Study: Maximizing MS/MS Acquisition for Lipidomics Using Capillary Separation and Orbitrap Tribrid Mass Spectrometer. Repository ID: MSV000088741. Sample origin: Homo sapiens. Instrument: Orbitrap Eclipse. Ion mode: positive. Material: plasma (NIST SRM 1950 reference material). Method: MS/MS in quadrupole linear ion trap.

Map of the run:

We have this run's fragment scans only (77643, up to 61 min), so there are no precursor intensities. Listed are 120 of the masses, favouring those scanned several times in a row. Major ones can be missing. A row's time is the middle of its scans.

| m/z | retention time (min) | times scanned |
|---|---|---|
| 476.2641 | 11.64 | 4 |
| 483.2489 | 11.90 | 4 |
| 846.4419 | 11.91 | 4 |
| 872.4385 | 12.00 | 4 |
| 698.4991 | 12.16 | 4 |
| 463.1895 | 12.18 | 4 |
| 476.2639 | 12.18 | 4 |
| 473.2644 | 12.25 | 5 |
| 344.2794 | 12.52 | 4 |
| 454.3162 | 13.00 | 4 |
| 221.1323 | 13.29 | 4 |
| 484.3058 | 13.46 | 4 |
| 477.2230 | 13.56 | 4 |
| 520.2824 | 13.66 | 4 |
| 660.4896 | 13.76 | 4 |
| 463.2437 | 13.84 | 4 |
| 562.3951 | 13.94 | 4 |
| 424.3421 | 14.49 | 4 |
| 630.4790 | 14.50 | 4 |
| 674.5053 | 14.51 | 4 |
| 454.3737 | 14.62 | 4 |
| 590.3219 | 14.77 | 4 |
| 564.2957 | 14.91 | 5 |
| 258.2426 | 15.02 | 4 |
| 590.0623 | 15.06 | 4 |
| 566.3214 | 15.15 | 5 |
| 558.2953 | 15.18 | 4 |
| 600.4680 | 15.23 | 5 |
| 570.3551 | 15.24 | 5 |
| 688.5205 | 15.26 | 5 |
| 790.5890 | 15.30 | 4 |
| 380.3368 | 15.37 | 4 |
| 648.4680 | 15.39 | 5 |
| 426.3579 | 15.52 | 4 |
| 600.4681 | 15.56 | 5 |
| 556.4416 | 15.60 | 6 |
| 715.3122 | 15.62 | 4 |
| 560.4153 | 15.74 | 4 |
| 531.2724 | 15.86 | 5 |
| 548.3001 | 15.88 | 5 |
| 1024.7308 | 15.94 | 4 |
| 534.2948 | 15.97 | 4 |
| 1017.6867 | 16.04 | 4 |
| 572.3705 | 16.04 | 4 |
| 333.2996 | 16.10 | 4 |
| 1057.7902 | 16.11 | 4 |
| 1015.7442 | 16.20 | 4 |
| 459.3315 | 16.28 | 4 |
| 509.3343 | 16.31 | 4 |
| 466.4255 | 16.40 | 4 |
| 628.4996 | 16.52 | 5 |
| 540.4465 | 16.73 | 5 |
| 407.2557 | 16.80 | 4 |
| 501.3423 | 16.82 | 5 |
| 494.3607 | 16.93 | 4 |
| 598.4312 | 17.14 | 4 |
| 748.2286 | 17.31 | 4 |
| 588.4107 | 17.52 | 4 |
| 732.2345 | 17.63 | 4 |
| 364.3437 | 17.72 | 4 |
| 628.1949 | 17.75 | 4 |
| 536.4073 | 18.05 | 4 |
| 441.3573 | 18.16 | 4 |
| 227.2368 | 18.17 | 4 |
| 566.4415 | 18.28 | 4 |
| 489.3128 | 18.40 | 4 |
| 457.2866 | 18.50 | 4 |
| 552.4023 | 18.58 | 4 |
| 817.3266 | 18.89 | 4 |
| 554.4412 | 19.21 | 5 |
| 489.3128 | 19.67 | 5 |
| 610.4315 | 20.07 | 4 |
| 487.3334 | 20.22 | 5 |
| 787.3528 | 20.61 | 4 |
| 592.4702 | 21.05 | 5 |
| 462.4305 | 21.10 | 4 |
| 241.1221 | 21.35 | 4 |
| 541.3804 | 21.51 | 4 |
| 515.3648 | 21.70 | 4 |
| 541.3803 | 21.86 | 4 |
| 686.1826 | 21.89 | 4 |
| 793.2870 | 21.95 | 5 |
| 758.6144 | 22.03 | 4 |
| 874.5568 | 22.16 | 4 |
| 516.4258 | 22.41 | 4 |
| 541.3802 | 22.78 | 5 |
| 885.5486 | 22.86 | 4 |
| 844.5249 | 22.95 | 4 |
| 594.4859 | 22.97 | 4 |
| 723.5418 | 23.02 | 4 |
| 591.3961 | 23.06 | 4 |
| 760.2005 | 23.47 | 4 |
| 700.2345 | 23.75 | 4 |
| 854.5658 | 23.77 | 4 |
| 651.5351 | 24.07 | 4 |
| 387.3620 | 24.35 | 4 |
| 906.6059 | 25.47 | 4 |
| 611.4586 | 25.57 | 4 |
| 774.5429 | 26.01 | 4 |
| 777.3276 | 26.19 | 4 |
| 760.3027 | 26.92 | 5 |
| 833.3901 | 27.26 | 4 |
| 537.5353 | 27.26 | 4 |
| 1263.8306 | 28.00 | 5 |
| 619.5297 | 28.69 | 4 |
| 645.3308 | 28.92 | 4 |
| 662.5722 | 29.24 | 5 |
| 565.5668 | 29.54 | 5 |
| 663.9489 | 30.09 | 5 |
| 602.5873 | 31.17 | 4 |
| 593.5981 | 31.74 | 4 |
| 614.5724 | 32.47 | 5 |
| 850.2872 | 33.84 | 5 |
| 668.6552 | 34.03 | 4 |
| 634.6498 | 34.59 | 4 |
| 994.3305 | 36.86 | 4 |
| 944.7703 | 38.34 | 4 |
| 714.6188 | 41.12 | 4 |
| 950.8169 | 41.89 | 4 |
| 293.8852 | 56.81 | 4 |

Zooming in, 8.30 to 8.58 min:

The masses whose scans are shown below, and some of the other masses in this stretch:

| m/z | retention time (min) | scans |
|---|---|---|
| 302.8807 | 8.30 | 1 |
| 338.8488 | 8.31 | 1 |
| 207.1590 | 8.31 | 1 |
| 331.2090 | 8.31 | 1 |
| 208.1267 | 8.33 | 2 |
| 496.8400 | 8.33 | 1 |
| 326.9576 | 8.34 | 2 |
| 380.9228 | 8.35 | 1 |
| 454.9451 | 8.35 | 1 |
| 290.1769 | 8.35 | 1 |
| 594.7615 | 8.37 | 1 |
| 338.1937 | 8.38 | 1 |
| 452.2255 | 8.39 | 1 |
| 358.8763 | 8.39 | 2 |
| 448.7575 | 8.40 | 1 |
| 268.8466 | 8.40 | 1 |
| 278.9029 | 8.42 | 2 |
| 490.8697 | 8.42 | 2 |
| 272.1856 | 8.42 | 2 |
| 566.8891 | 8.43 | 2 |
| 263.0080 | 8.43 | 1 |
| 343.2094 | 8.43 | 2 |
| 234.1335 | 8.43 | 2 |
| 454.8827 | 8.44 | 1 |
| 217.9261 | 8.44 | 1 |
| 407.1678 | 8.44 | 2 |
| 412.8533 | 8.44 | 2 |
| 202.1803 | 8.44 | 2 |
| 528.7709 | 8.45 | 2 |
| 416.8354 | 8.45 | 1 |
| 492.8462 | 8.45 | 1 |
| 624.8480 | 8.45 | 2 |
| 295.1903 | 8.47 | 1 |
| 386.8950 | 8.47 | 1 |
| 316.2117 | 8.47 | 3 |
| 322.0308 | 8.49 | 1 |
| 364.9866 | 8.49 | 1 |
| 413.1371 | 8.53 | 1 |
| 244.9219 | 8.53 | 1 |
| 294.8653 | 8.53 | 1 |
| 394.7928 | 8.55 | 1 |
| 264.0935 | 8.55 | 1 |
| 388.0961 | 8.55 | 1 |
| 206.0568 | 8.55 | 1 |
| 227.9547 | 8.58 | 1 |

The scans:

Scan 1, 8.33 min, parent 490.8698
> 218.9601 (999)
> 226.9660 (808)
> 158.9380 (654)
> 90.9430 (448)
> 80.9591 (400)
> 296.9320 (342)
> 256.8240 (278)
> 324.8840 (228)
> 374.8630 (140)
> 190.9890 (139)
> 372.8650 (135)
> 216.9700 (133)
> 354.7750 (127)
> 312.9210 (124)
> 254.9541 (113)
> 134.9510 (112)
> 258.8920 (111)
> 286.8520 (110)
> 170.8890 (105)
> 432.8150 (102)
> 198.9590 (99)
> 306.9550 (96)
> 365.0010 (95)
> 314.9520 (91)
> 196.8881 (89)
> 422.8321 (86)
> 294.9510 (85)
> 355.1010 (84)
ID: Likely inorganic or metal-containing ion. Estimated probability 0.65.

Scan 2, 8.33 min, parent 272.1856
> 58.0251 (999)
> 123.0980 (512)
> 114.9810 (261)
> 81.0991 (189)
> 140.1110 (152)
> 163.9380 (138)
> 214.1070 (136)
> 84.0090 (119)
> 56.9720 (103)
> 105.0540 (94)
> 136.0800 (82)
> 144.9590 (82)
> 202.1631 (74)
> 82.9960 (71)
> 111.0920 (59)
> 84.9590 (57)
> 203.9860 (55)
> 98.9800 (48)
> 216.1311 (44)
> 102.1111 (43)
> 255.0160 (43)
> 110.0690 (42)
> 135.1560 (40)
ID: The ion is C14H26NO4+. This scan alone may not settle the call. Some main peaks are unassigned, so the spectrum may be mixed.

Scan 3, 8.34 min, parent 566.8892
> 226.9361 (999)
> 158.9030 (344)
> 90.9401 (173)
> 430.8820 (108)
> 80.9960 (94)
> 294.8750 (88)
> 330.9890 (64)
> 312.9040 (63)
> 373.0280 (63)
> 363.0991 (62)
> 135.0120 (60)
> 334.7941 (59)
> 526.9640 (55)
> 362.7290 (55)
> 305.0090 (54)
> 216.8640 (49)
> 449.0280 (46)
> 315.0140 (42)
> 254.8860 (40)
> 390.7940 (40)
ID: Likely salt cluster ion. Estimated probability 0.65.

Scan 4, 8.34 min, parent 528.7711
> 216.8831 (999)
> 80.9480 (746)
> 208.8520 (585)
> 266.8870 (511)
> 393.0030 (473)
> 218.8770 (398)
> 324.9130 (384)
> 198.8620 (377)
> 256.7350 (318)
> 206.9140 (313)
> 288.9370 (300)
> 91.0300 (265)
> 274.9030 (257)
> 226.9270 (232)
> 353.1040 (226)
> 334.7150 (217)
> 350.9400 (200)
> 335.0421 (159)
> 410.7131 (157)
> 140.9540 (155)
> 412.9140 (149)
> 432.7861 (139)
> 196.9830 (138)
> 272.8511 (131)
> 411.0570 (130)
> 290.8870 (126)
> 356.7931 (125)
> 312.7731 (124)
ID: Likely inorganic or metal-containing ion. Estimated probability 0.65.

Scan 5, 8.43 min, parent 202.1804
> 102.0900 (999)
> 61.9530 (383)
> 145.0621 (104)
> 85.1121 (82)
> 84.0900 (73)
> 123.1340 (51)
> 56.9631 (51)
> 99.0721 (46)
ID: The ion is C11H24NO2+. This scan alone may not settle the call.

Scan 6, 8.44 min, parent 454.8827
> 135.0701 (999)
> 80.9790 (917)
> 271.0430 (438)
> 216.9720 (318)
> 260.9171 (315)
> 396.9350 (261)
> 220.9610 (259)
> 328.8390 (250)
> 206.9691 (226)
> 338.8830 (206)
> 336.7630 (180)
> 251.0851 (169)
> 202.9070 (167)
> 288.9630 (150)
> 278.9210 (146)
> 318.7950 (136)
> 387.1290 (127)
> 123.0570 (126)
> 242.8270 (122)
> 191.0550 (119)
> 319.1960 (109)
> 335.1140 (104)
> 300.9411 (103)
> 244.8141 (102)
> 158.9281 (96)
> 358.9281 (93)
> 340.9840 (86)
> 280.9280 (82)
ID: Likely inorganic or metal-containing ion. Estimated probability 0.65.

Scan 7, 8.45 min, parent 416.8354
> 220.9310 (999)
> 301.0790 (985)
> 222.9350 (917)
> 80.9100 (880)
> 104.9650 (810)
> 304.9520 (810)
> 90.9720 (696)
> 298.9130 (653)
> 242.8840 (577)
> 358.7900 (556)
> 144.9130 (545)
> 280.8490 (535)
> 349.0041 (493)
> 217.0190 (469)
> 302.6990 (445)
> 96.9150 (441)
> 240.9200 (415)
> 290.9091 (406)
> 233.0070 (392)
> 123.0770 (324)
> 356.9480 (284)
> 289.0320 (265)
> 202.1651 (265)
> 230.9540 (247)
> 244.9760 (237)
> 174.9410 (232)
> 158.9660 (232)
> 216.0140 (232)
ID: Likely inorganic or metal-containing ion. Estimated probability 0.65.

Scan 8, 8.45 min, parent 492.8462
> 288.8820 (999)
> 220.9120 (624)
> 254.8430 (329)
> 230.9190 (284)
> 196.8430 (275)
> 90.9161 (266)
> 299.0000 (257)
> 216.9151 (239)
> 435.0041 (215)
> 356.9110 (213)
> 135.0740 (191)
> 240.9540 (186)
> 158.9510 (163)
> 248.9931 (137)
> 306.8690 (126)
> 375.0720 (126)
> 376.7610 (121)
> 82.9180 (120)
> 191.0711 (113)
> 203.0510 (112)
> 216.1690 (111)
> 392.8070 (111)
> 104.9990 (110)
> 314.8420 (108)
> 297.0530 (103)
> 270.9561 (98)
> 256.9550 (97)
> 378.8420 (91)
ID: Likely inorganic or metal-containing ion. Estimated probability 0.65.

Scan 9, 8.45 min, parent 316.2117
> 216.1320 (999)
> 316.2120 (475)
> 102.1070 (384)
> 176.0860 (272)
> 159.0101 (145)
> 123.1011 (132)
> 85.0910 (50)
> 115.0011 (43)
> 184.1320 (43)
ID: The ion is C16H30NO5+. This scan alone may not settle the call. Some main peaks are unassigned, so the spectrum may be mixed.

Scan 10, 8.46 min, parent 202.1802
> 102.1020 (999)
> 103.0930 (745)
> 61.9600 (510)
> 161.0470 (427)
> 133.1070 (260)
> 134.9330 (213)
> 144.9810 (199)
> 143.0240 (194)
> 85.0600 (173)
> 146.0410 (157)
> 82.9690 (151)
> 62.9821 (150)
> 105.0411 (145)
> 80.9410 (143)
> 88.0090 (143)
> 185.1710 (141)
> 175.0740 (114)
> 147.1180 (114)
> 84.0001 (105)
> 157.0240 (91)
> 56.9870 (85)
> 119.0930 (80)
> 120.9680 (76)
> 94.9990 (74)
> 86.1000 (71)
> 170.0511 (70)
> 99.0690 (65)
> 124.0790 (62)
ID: Ion formula probably C11H24NO2+. Some main peaks are unassigned, so the spectrum may be mixed.

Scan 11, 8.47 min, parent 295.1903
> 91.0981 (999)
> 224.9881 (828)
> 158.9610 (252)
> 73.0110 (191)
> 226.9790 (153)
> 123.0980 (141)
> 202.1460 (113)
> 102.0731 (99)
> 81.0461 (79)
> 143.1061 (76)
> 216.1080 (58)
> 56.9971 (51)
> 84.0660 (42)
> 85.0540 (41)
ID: No annotation.

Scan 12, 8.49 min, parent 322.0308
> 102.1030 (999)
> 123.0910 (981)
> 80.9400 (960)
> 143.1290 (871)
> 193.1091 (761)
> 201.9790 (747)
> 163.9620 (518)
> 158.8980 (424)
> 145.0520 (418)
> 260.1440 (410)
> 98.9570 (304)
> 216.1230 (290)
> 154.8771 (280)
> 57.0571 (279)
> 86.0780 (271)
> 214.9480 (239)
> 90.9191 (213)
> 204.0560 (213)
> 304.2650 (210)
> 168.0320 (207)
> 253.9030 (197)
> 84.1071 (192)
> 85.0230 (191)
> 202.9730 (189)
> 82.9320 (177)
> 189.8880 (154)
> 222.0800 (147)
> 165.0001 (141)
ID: Unknown.

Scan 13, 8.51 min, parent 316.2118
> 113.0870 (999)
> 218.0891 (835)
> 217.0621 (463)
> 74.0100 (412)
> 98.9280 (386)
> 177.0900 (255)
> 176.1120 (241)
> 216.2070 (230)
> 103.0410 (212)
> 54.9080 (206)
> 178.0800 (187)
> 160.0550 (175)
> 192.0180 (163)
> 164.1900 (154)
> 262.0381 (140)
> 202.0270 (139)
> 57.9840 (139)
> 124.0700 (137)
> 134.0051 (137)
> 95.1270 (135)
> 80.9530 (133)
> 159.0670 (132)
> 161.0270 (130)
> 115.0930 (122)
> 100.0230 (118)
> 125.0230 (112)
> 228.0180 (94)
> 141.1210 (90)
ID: The ion is C16H30NO5+. This scan alone may not settle the call. Some main peaks are unassigned, so the spectrum may be mixed.

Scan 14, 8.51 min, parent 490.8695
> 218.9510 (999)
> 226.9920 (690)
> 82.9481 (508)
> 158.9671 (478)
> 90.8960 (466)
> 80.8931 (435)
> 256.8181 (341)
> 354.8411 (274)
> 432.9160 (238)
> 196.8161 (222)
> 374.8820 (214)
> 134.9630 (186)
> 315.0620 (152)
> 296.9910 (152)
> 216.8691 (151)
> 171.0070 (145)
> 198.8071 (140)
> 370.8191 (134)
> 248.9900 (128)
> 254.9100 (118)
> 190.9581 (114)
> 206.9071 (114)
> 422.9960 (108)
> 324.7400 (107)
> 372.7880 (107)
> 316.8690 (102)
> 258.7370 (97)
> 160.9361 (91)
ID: Likely inorganic or metal-containing ion. Estimated probability 0.65.

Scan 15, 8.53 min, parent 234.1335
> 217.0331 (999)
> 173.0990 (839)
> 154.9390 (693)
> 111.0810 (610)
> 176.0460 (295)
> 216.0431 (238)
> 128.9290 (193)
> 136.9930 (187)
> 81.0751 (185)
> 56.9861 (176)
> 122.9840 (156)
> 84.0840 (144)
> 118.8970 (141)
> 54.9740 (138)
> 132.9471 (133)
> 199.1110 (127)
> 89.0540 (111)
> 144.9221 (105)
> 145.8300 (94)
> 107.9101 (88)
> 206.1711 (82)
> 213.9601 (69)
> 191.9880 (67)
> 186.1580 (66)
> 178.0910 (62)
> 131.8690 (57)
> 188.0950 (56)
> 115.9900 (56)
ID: Ion formula probably C10H20NO5+. Some main peaks are unassigned, so the spectrum may be mixed.

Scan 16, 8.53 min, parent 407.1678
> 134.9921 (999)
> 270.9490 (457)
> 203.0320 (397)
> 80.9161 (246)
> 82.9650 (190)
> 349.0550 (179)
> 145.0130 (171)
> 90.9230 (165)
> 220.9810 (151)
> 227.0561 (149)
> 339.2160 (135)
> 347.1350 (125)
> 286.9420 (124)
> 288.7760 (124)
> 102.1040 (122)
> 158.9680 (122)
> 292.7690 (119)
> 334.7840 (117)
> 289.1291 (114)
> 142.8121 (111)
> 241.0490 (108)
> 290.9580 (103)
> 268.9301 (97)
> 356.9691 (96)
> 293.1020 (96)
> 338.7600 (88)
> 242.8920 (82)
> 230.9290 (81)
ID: Ion formula probably C19H28NaO8+. This scan alone may not settle the call.

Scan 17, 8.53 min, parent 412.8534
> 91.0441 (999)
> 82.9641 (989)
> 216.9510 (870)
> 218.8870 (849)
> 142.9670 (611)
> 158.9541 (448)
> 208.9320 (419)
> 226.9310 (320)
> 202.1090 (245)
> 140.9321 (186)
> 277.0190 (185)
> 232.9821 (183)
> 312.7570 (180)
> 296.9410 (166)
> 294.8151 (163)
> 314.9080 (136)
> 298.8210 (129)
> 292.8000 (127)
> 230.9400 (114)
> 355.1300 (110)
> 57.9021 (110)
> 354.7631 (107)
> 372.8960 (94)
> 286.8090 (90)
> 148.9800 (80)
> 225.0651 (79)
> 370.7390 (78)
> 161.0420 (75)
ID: Likely inorganic or metal-containing ion. Estimated probability 0.65.

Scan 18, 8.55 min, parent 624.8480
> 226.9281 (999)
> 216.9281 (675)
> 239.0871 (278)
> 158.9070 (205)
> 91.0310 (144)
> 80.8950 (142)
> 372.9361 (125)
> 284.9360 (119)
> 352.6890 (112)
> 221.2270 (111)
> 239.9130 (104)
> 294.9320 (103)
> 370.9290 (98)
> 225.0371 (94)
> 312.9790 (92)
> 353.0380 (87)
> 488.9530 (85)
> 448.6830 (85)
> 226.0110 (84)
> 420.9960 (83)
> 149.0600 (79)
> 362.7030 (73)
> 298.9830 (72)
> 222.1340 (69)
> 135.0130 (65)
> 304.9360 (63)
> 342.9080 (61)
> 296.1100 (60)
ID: Likely inorganic or metal-containing ion. Estimated probability 0.65.

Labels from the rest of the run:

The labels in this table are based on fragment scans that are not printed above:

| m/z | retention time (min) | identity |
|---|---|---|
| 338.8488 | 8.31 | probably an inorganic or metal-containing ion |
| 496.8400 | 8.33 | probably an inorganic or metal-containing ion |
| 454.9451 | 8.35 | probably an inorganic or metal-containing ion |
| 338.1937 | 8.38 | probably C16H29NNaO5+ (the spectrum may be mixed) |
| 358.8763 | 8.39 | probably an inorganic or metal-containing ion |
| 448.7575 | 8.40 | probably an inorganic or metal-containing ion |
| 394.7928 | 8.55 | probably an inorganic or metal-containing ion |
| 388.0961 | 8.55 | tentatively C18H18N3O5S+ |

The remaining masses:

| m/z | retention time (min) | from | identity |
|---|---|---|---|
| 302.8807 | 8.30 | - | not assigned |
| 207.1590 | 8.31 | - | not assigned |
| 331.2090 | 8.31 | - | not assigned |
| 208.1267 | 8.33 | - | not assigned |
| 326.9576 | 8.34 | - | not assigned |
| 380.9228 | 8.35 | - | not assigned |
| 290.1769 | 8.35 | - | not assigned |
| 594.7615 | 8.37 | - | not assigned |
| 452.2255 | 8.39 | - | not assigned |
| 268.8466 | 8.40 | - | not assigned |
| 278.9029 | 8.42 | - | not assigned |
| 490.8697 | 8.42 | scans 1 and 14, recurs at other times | probably an inorganic or metal-containing ion (perhaps background, or a peak's tail) |
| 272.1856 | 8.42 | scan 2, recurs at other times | probably C14H26NO4+ (the spectrum may be mixed) (perhaps background, or a peak's tail) |
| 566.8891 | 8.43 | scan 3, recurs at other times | probably a salt cluster ion (perhaps background, or a peak's tail) |
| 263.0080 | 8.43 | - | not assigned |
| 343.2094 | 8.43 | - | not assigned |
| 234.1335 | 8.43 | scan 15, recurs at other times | tentatively C10H20NO5+ (the spectrum may be mixed) (perhaps background, or a peak's tail) |
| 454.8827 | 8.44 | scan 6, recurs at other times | probably an inorganic or metal-containing ion (perhaps background, or a peak's tail) |
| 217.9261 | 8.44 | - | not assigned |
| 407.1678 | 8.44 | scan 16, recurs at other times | tentatively C19H28NaO8+ (perhaps background, or a peak's tail) |
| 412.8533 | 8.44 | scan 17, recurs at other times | probably an inorganic or metal-containing ion (perhaps background, or a peak's tail) |
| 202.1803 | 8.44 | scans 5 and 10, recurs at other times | probably C11H24NO2+ (perhaps background, or a peak's tail) |
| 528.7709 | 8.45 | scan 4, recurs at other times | probably an inorganic or metal-containing ion (perhaps background, or a peak's tail) |
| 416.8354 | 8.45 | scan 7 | probably an inorganic or metal-containing ion |
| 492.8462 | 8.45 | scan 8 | probably an inorganic or metal-containing ion |
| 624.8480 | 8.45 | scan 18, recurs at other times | probably an inorganic or metal-containing ion (perhaps background, or a peak's tail) |
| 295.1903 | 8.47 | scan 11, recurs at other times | not assigned (perhaps background, or a peak's tail) |
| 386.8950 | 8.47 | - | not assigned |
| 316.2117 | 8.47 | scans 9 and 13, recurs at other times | probably C16H30NO5+ (the spectrum may be mixed) (perhaps background, or a peak's tail) |
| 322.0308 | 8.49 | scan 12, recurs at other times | not assigned (perhaps background, or a peak's tail) |
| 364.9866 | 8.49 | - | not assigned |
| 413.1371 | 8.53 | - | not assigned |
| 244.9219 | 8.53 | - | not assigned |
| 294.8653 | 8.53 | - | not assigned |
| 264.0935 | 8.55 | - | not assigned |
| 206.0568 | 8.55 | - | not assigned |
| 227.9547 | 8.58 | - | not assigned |